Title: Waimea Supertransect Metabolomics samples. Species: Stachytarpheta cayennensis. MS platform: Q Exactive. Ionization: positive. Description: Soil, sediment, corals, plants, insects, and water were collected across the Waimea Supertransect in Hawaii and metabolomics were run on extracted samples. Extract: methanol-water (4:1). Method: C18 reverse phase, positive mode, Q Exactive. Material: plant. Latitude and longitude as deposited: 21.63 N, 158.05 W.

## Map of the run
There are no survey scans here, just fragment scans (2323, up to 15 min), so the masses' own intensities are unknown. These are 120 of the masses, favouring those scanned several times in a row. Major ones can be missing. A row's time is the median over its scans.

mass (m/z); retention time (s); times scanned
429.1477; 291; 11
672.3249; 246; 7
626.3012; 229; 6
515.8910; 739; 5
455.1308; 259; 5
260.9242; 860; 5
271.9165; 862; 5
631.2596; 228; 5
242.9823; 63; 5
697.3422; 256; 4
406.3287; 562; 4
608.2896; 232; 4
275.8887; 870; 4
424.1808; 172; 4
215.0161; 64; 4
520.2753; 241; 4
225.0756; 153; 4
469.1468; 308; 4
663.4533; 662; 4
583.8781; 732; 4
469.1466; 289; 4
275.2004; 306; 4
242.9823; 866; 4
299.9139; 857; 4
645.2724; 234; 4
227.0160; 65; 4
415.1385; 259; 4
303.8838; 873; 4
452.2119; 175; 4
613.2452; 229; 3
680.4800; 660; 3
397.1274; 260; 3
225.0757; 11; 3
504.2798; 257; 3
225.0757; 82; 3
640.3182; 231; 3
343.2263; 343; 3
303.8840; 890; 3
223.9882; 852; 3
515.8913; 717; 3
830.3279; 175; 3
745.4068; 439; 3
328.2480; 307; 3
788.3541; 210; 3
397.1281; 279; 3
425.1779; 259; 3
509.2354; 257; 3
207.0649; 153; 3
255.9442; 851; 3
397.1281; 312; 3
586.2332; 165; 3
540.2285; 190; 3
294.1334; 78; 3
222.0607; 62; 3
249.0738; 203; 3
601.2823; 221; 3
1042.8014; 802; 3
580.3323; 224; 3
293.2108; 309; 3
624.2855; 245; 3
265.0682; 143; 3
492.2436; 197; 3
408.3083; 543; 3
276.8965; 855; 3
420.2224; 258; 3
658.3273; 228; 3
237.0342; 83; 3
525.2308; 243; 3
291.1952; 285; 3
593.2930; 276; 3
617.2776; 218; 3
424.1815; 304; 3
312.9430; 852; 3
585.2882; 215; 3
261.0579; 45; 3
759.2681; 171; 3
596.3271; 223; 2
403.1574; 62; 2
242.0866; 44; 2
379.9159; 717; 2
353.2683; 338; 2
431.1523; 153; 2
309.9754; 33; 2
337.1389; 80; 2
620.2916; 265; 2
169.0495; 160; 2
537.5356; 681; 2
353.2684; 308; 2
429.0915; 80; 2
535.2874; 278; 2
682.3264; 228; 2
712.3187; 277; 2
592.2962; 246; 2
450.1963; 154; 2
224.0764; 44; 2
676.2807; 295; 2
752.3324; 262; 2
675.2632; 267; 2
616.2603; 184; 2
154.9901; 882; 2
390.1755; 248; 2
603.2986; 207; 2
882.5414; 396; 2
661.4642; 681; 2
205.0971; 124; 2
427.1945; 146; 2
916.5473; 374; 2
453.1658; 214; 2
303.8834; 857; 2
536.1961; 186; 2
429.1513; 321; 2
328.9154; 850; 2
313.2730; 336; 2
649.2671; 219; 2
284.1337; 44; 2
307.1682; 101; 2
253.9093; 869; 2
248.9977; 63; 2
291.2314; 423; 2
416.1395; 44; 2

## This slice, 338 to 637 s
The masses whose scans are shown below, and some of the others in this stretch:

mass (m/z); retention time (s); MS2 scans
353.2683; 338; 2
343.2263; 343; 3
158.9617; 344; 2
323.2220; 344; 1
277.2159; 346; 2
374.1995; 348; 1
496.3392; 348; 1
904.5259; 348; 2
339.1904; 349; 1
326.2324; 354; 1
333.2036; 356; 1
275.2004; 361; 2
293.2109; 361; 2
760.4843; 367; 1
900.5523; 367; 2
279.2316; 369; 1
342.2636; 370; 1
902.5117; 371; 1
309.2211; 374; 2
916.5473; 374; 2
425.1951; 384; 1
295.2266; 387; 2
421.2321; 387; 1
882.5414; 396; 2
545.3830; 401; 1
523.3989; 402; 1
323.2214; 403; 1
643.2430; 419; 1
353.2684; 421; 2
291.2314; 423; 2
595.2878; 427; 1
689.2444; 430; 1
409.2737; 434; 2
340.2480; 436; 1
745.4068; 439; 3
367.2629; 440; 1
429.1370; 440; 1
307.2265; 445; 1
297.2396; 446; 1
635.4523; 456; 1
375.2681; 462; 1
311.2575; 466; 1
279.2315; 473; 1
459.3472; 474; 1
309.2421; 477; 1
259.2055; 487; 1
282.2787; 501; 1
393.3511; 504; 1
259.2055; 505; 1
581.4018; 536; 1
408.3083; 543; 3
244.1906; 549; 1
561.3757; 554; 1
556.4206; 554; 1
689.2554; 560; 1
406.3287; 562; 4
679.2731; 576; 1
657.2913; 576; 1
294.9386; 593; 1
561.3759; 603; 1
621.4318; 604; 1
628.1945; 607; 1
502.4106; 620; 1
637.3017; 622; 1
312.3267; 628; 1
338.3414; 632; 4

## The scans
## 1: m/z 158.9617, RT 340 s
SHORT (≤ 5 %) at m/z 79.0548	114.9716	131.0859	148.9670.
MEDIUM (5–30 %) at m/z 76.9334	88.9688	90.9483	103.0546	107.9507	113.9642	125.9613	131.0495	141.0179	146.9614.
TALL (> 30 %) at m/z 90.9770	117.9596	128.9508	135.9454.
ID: Likely salt cluster ion.

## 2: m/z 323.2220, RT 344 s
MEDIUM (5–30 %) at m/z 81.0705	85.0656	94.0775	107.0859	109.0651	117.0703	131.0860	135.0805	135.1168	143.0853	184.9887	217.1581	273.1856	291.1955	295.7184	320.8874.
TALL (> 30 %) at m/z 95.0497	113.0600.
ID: C19H31O4+; most likely C19H30O4 as [M+H]+. No structure assigned.
Assigned peaks:
m/z 81.0705 C6H9+
m/z 85.0656 C5H9O+
m/z 95.0497 C6H7O+
m/z 107.0859 C8H11+
m/z 109.0651 C7H9O+
m/z 113.0600 C6H9O2+
m/z 117.0703 C9H9+
m/z 131.0860 C10H11+
m/z 135.0805 C9H11O+
m/z 135.1168 C10H15+
m/z 143.0853 C11H11+
m/z 217.1581 C15H21O+
m/z 273.1856 C18H25O2+
m/z 291.1955 C18H27O3+ (CH4O lost)

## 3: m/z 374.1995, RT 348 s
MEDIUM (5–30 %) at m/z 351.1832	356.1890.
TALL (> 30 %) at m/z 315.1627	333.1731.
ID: Neutral losses: H2O to 356.1890. Formula candidates: C18H32NO5S+, score 0.66; C21H29ClN3O+, score 0.12. If right, neutral C18H31NO5S, [M+H]+. Under C18H32NO5S+: assigned product ions: 356.1890 C18H30NO4S+, 333.1731 C16H29O5S+, 315.1627 C16H27O4S+. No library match.

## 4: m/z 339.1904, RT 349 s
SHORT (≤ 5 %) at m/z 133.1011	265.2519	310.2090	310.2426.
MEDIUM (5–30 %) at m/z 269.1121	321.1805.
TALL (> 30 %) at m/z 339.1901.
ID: Neutral losses: H2O to 321.1805. Fragments with one fitting formula: 133.1011 C10H13+. No confident formula. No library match.

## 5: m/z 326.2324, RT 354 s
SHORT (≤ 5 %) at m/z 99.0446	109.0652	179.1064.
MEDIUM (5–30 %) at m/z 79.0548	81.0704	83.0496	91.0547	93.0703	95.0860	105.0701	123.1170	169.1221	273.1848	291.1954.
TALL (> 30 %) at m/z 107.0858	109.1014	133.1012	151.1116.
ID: The ion is C18H32NO4+.
Assigned peaks:
m/z 79.0548 C6H7+
m/z 81.0704 C6H9+
m/z 83.0496 C5H7O+
m/z 91.0547 C7H7+
m/z 93.0703 C7H9+
m/z 95.0860 C7H11+
m/z 99.0446 C5H7O2+
m/z 105.0701 C8H9+
m/z 107.0858 C8H11+
m/z 109.1014 C8H13+
m/z 123.1170 C9H15+
m/z 133.1012 C10H13+
m/z 151.1116 C10H15O+
m/z 169.1221 C10H17O2+
m/z 179.1064 C11H15O2+
m/z 273.1848 C18H25O2+ (2 H2O + NH3 lost)
m/z 291.1954 C18H27O3+ (H2O + NH3 lost)

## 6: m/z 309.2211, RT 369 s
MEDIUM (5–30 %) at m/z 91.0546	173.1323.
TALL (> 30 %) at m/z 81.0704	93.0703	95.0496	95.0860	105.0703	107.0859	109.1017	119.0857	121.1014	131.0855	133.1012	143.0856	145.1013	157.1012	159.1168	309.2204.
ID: The ion is C22H29O+.
Assigned peaks:
m/z 81.0704 C6H9+
m/z 91.0546 C7H7+
m/z 93.0703 C7H9+
m/z 95.0496 C6H7O+
m/z 95.0860 C7H11+
m/z 105.0703 C8H9+
m/z 107.0859 C8H11+
m/z 109.1017 C8H13+
m/z 119.0857 C9H11+
m/z 121.1014 C9H13+
m/z 131.0855 C10H11+
m/z 133.1012 C10H13+
m/z 143.0856 C11H11+
m/z 145.1013 C11H13+
m/z 157.1012 C12H13+
m/z 159.1168 C12H15+
m/z 173.1323 C13H17+
m/z 309.2204 C22H29O+ precursor

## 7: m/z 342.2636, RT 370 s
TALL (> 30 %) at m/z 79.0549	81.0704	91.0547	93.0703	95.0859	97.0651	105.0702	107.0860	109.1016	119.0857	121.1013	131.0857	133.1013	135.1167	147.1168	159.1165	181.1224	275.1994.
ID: C19H36NO4+; most likely C19H32O4 as [M+NH4]+. No structure assigned.
Assigned peaks:
m/z 79.0549 C6H7+
m/z 81.0704 C6H9+
m/z 91.0547 C7H7+
m/z 93.0703 C7H9+
m/z 95.0859 C7H11+
m/z 97.0651 C6H9O+
m/z 105.0702 C8H9+
m/z 107.0860 C8H11+
m/z 109.1016 C8H13+
m/z 119.0857 C9H11+
m/z 121.1013 C9H13+
m/z 131.0857 C10H11+
m/z 133.1013 C10H13+
m/z 135.1167 C10H15+
m/z 147.1168 C11H15+
m/z 159.1165 C12H15+
m/z 181.1224 C11H17O2+

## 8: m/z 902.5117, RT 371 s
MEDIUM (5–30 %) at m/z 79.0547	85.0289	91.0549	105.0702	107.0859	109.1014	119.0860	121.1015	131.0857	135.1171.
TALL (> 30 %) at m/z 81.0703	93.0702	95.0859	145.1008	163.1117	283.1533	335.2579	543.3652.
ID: C45H76NO17+; most likely C45H72O17 as [M+NH4]+. No structure assigned.
Assigned peaks:
m/z 79.0547 C6H7+
m/z 81.0703 C6H9+
m/z 85.0289 C4H5O2+
m/z 91.0549 C7H7+
m/z 93.0702 C7H9+
m/z 95.0859 C7H11+
m/z 105.0702 C8H9+
m/z 107.0859 C8H11+
m/z 109.1014 C8H13+
m/z 119.0860 C9H11+
m/z 121.1015 C9H13+
m/z 131.0857 C10H11+
m/z 135.1171 C10H15+
m/z 145.1008 C11H13+
m/z 163.1117 C11H15O+
m/z 283.1533 C15H23O5+
m/z 335.2579 C21H35O3+

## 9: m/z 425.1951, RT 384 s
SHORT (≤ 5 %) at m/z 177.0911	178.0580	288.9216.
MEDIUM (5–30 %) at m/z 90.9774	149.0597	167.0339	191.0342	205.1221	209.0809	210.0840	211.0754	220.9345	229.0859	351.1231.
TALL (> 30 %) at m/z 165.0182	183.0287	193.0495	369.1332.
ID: C25H29O6+; most likely C25H28O6 as [M+H]+. No structure assigned.
Assigned peaks:
m/z 149.0597 C9H9O2+
m/z 165.0182 C8H5O4+
m/z 167.0339 C8H7O4+
m/z 183.0287 C8H7O5+
m/z 191.0342 C10H7O4+
m/z 193.0495 C10H9O4+
m/z 205.1221 C13H17O2+
m/z 209.0809 C11H13O4+
m/z 211.0754 C14H11O2+
m/z 229.0859 C14H13O3+
m/z 351.1231 C21H19O5+ (C4H10O lost)
m/z 369.1332 C21H21O6+ (C4H8 lost)

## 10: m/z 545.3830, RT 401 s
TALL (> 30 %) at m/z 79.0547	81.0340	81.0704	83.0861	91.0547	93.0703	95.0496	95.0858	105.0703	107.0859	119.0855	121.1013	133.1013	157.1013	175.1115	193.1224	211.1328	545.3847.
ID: The ion is C33H53O6+.
Assigned peaks:
m/z 79.0547 C6H7+
m/z 81.0340 C5H5O+
m/z 81.0704 C6H9+
m/z 83.0861 C6H11+
m/z 91.0547 C7H7+
m/z 93.0703 C7H9+
m/z 95.0496 C6H7O+
m/z 95.0858 C7H11+
m/z 105.0703 C8H9+
m/z 107.0859 C8H11+
m/z 119.0855 C9H11+
m/z 121.1013 C9H13+
m/z 133.1013 C10H13+
m/z 157.1013 C12H13+
m/z 175.1115 C12H15O+
m/z 193.1224 C12H17O2+
m/z 211.1328 C12H19O3+
m/z 545.3847 C33H53O6+ precursor

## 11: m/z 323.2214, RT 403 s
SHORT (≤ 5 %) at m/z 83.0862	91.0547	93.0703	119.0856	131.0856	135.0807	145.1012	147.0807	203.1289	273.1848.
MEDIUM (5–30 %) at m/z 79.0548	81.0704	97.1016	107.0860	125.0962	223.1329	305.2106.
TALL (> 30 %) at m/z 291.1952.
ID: The ion is C19H31O4+.
Assigned peaks:
m/z 79.0548 C6H7+
m/z 81.0704 C6H9+
m/z 91.0547 C7H7+
m/z 97.1016 C7H13+
m/z 107.0860 C8H11+
m/z 119.0856 C9H11+
m/z 125.0962 C8H13O+
m/z 131.0856 C10H11+
m/z 135.0807 C9H11O+
m/z 145.1012 C11H13+
m/z 223.1329 C13H19O3+
m/z 273.1848 C18H25O2+
m/z 291.1952 C18H27O3+ (CH4O lost)
m/z 305.2106 C19H29O3+ (H2O lost)

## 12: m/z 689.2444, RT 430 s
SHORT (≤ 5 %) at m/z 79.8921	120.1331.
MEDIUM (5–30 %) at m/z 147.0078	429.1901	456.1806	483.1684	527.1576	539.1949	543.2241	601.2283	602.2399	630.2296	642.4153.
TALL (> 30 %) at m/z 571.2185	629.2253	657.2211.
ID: Neutral losses: C2H4O2 to 629.2253. Formula candidates: C35H37N4O11+, score 0.09. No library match.

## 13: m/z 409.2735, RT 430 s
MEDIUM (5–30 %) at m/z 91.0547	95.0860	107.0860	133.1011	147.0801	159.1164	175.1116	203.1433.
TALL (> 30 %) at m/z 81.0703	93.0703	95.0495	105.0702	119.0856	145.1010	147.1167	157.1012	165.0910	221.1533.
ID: The ion is C27H37O3+.
Assigned peaks:
m/z 81.0703 C6H9+
m/z 91.0547 C7H7+
m/z 93.0703 C7H9+
m/z 95.0495 C6H7O+
m/z 95.0860 C7H11+
m/z 105.0702 C8H9+
m/z 107.0860 C8H11+
m/z 119.0856 C9H11+
m/z 133.1011 C10H13+
m/z 145.1010 C11H13+
m/z 147.0801 C10H11O+
m/z 147.1167 C11H15+
m/z 157.1012 C12H13+
m/z 159.1164 C12H15+
m/z 165.0910 C10H13O2+
m/z 175.1116 C12H15O+
m/z 203.1433 C14H19O+
m/z 221.1533 C14H21O2+

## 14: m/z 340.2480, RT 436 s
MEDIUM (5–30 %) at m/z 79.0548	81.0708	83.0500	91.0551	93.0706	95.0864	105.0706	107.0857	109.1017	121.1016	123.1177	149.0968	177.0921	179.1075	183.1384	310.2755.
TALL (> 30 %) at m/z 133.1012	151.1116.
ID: C19H34NO4+; most likely C19H30O4 as [M+NH4]+. No structure assigned.
Assigned peaks:
m/z 79.0548 C6H7+
m/z 81.0708 C6H9+
m/z 83.0500 C5H7O+
m/z 91.0551 C7H7+
m/z 93.0706 C7H9+
m/z 95.0864 C7H11+
m/z 105.0706 C8H9+
m/z 107.0857 C8H11+
m/z 109.1017 C8H13+
m/z 121.1016 C9H13+
m/z 123.1177 C9H15+
m/z 133.1012 C10H13+
m/z 149.0968 C10H13O+
m/z 151.1116 C10H15O+
m/z 177.0921 C11H13O2+
m/z 179.1075 C11H15O2+
m/z 183.1384 C11H19O2+

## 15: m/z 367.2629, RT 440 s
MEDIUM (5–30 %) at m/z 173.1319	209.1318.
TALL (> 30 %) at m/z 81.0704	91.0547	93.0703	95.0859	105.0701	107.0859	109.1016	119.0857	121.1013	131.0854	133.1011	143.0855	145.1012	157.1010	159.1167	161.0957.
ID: The ion is C25H35O2+.
Structure candidates, most likely first:
19% CC(C=O)=CC=CC=C(C)C=CC=C(C)C=CC1C(C)=CC(O)CC1(C)C as [M+H]+
8% CC(C=O)=CC=CC=C(C)C=CC=C(C)C=CC1(O)C(C)(C)CCCC1(C)O as [M+H-H2O]+
73% not listed
Assigned peaks:
m/z 81.0704 C6H9+
m/z 91.0547 C7H7+
m/z 93.0703 C7H9+
m/z 95.0859 C7H11+
m/z 105.0701 C8H9+
m/z 107.0859 C8H11+
m/z 109.1016 C8H13+
m/z 119.0857 C9H11+
m/z 121.1013 C9H13+
m/z 131.0854 C10H11+
m/z 133.1011 C10H13+
m/z 143.0855 C11H11+
m/z 145.1012 C11H13+
m/z 157.1010 C12H13+
m/z 159.1167 C12H15+
m/z 161.0957 C11H13O+
m/z 173.1319 C13H17+
m/z 209.1318 C16H17+

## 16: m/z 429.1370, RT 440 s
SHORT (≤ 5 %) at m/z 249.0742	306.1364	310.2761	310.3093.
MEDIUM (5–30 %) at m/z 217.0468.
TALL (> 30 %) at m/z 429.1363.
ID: C17H26NaO11+; most likely C17H26O11 as [M+Na]+. No structure assigned. Likely class: Prenol lipids. A better scan would help confirm this.
Structure candidates for C17H26O11 [M+Na]+, most likely first:
10% Ipolamiide, COC(=O)C1=COC(OC2OC(CO)C(O)C(O)C2O)C2C(C)(O)CCC12O
8% 5,9-epi-penstemoside, COC(=O)C1=COC(OC2OC(CO)C(O)C(O)C2O)C2C(C)CC(O)C12O
82% not listed
Assigned peaks:
m/z 217.0468 C10H10NaO4+
m/z 249.0742 C11H14NaO5+
m/z 429.1363 C17H26NaO11+ precursor

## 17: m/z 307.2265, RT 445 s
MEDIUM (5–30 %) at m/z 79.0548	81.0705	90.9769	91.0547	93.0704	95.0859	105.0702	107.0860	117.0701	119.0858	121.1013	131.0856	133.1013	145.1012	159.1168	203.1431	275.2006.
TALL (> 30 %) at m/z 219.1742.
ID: The ion is C19H31O3+.
Assigned peaks:
m/z 79.0548 C6H7+
m/z 81.0705 C6H9+
m/z 91.0547 C7H7+
m/z 93.0704 C7H9+
m/z 95.0859 C7H11+
m/z 105.0702 C8H9+
m/z 107.0860 C8H11+
m/z 117.0701 C9H9+
m/z 119.0858 C9H11+
m/z 121.1013 C9H13+
m/z 131.0856 C10H11+
m/z 133.1013 C10H13+
m/z 145.1012 C11H13+
m/z 159.1168 C12H15+
m/z 203.1431 C14H19O+
m/z 219.1742 C15H23O+ (C4H8O2 lost)
m/z 275.2006 C18H27O2+ (CH4O lost)

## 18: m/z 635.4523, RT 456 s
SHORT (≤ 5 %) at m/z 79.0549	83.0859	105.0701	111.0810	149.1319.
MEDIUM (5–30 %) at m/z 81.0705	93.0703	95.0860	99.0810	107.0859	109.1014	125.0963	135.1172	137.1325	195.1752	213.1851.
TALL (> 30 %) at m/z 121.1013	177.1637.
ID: Fragments with one fitting formula: 137.1325 C10H17+, 135.1172 C10H15+, 125.0963 C8H13O+, 121.1013 C9H13+, 109.1014 C8H13+, 107.0859 C8H11+, 99.0810 C6H11O+, 95.0860 C7H11+, 93.0703 C7H9+. Formula candidates: C37H63O8+, score 0.38. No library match.

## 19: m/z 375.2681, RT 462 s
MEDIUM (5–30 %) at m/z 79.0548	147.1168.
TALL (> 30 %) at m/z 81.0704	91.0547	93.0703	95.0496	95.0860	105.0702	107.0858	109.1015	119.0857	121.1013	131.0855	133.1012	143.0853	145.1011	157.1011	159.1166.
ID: Best ion formula, uncertain: C27H35O+.
Assigned peaks:
m/z 79.0548 C6H7+
m/z 81.0704 C6H9+
m/z 91.0547 C7H7+
m/z 93.0703 C7H9+
m/z 95.0496 C6H7O+
m/z 95.0860 C7H11+
m/z 105.0702 C8H9+
m/z 107.0858 C8H11+
m/z 109.1015 C8H13+
m/z 119.0857 C9H11+
m/z 121.1013 C9H13+
m/z 131.0855 C10H11+
m/z 133.1012 C10H13+
m/z 143.0853 C11H11+
m/z 145.1011 C11H13+
m/z 147.1168 C11H15+
m/z 157.1011 C12H13+
m/z 159.1166 C12H15+

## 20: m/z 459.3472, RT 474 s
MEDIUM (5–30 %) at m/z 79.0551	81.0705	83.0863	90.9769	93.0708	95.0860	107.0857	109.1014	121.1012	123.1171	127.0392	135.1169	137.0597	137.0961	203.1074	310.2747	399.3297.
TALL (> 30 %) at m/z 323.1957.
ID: Fragments with one fitting formula: 137.0961 C9H13O+, 135.1169 C10H15+, 127.0392 C6H7O3+, 123.1171 C9H15+, 121.1012 C9H13+, 109.1014 C8H13+, 107.0857 C8H11+, 95.0860 C7H11+. No confident formula. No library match.

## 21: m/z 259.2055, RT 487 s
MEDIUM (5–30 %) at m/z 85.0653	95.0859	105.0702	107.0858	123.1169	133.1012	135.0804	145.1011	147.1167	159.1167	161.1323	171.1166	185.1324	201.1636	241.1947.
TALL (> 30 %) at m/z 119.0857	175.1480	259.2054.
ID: The ion is C18H27O+.
Assigned peaks:
m/z 85.0653 C5H9O+
m/z 95.0859 C7H11+
m/z 105.0702 C8H9+
m/z 107.0858 C8H11+
m/z 119.0857 C9H11+
m/z 123.1169 C9H15+
m/z 133.1012 C10H13+
m/z 135.0804 C9H11O+
m/z 145.1011 C11H13+
m/z 147.1167 C11H15+
m/z 159.1167 C12H15+
m/z 161.1323 C12H17+ (C6H10O lost)
m/z 171.1166 C13H15+ (C5H12O lost)
m/z 175.1480 C13H19+ (C5H8O lost)
m/z 185.1324 C14H17+ (C4H10O lost)
m/z 201.1636 C15H21+ (C3H6O lost)
m/z 241.1947 C18H25+ (H2O lost)
m/z 259.2054 C18H27O+ precursor

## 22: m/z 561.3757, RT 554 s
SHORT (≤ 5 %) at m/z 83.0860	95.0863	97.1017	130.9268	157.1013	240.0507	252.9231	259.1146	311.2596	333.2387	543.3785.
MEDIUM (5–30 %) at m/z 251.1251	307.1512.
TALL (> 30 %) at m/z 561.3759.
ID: C31H54NaO7+; most likely C31H54O7 as [M+Na]+. No structure assigned. Likely class: Glycerolipids.
Assigned peaks:
m/z 83.0860 C6H11+
m/z 97.1017 C7H13+
m/z 251.1251 C12H20NaO4+
m/z 307.1512 C15H24NaO5+
m/z 561.3759 C31H54NaO7+ precursor

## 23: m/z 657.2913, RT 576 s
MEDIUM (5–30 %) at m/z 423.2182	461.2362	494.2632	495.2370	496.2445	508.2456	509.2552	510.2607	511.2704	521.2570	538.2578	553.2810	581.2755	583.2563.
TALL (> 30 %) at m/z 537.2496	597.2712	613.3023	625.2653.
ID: C36H41N4O8+; most likely C36H40N4O8 as [M+H]+. No structure assigned.
Assigned peaks:
m/z 496.2445 C27H34N3O6+
m/z 508.2456 C28H34N3O6+
m/z 510.2607 C28H36N3O6+
m/z 521.2570 C34H35NO4+•
m/z 581.2755 C34H37N4O5+ (C2H4O3 lost)
m/z 583.2563 C33H35N4O6+ (C3H6O2 lost)
m/z 597.2712 C34H37N4O6+ (C2H4O2 lost)
m/z 613.3023 C35H41N4O6+ (CO2 lost)
m/z 625.2653 C35H37N4O7+ (CH4O lost)

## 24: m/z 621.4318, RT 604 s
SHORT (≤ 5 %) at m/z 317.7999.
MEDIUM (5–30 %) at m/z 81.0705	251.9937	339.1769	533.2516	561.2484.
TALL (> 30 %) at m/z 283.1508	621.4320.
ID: Formula candidates: C31H61N2O10+, score 0.09. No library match.

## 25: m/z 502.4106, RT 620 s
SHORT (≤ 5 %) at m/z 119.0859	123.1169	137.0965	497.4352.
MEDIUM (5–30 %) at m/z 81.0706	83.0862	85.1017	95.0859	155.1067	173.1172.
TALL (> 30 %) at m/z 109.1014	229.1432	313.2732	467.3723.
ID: Best ion formula, uncertain: C28H56NO6+.
Assigned peaks:
m/z 81.0706 C6H9+
m/z 83.0862 C6H11+
m/z 85.1017 C6H13+
m/z 95.0859 C7H11+
m/z 109.1014 C8H13+
m/z 123.1169 C9H15+
m/z 155.1067 C9H15O2+
m/z 173.1172 C9H17O3+
m/z 229.1432 C12H21O4+
m/z 313.2732 C19H37O3+
m/z 467.3723 C28H51O5+ (H2O + NH3 lost)

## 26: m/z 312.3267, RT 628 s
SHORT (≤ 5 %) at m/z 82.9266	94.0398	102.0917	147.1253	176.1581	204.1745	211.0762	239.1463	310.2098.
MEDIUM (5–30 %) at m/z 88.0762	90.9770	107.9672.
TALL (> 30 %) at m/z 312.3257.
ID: Fragments with one fitting formula: 102.0917 C5H12NO+, 94.0398 C4H4N3+, 88.0762 C4H10NO+. No confident formula. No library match.

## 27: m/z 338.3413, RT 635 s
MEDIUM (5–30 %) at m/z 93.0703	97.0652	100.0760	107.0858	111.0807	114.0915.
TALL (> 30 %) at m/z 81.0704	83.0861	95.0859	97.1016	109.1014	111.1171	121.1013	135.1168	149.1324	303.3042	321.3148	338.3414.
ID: The ion is C22H44NO+.
Assigned peaks:
m/z 81.0704 C6H9+
m/z 83.0861 C6H11+
m/z 93.0703 C7H9+
m/z 95.0859 C7H11+
m/z 97.0652 C6H9O+
m/z 97.1016 C7H13+
m/z 100.0760 C5H10NO+
m/z 107.0858 C8H11+
m/z 109.1014 C8H13+
m/z 111.0807 C7H11O+
m/z 111.1171 C8H15+
m/z 114.0915 C6H12NO+
m/z 121.1013 C9H13+
m/z 135.1168 C10H15+
m/z 149.1324 C11H17+
m/z 303.3042 C22H39+ (H2O + NH3 lost)
m/z 321.3148 C22H41O+ (NH3 lost)
m/z 338.3414 C22H44NO+ precursor

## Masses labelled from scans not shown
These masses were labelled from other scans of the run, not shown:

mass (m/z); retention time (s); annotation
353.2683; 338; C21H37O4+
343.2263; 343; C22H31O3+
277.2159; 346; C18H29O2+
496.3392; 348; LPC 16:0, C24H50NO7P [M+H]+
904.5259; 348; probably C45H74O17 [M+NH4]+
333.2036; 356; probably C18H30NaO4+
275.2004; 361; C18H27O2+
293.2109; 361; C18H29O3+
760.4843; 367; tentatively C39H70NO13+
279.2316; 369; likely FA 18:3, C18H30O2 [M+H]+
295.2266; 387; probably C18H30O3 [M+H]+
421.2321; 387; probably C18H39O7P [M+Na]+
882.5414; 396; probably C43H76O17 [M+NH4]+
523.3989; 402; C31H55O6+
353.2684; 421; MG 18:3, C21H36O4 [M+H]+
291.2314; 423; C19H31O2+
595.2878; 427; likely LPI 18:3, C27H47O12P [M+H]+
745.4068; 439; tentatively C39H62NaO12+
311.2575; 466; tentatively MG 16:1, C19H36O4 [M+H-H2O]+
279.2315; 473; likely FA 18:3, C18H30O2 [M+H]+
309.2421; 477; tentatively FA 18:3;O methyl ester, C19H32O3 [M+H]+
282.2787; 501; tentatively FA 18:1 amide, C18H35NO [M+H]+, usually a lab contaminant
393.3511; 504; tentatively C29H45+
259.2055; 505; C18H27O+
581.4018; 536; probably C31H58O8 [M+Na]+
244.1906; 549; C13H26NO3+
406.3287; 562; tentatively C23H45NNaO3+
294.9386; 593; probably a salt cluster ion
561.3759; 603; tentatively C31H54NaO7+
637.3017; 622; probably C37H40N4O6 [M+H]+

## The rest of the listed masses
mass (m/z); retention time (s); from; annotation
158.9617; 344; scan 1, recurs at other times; probably a salt cluster ion (perhaps background, or a peak's tail)
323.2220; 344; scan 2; probably C19H30O4 [M+H]+
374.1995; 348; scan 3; not assigned
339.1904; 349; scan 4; not assigned
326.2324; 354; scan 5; C18H32NO4+
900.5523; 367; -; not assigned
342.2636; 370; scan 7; probably C19H32O4 [M+NH4]+
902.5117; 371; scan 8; probably C45H72O17 [M+NH4]+
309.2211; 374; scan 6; C22H29O+
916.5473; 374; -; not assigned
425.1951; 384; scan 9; probably C25H28O6 [M+H]+
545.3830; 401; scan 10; C33H53O6+
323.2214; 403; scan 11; C19H31O4+
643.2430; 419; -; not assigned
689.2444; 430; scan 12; not assigned
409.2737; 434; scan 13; C27H37O3+
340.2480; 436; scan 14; probably C19H30O4 [M+NH4]+
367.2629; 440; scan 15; C25H35O2+
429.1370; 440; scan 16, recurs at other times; probably C17H26O11 [M+Na]+ (perhaps background, or a peak's tail)
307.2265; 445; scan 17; C19H31O3+
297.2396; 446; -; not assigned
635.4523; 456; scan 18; not assigned
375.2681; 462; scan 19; tentatively C27H35O+
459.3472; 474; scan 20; not assigned
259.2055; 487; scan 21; C18H27O+
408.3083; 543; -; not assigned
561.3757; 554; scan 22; probably C31H54O7 [M+Na]+
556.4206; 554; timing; probably [M+NH4]+ of the molecule that gives 561.3757 (C31H54O7)
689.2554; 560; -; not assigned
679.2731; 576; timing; probably [M+Na]+ of the molecule that gives 657.2913 (C36H40N4O8)
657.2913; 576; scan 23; probably C36H40N4O8 [M+H]+
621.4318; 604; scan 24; not assigned
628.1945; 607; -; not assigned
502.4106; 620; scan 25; tentatively C28H56NO6+
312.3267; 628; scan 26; not assigned
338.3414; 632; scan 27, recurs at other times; C22H44NO+ (perhaps background, or a peak's tail)

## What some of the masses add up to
- At 554 s, 2 masses probably come from one molecule, C31H54O7: 561.3757 [M+Na]+ and 556.4206 [M+NH4]+.
- At 576 s, 2 masses probably come from one molecule, C36H40N4O8: 657.2913 [M+H]+ and 679.2731 [M+Na]+.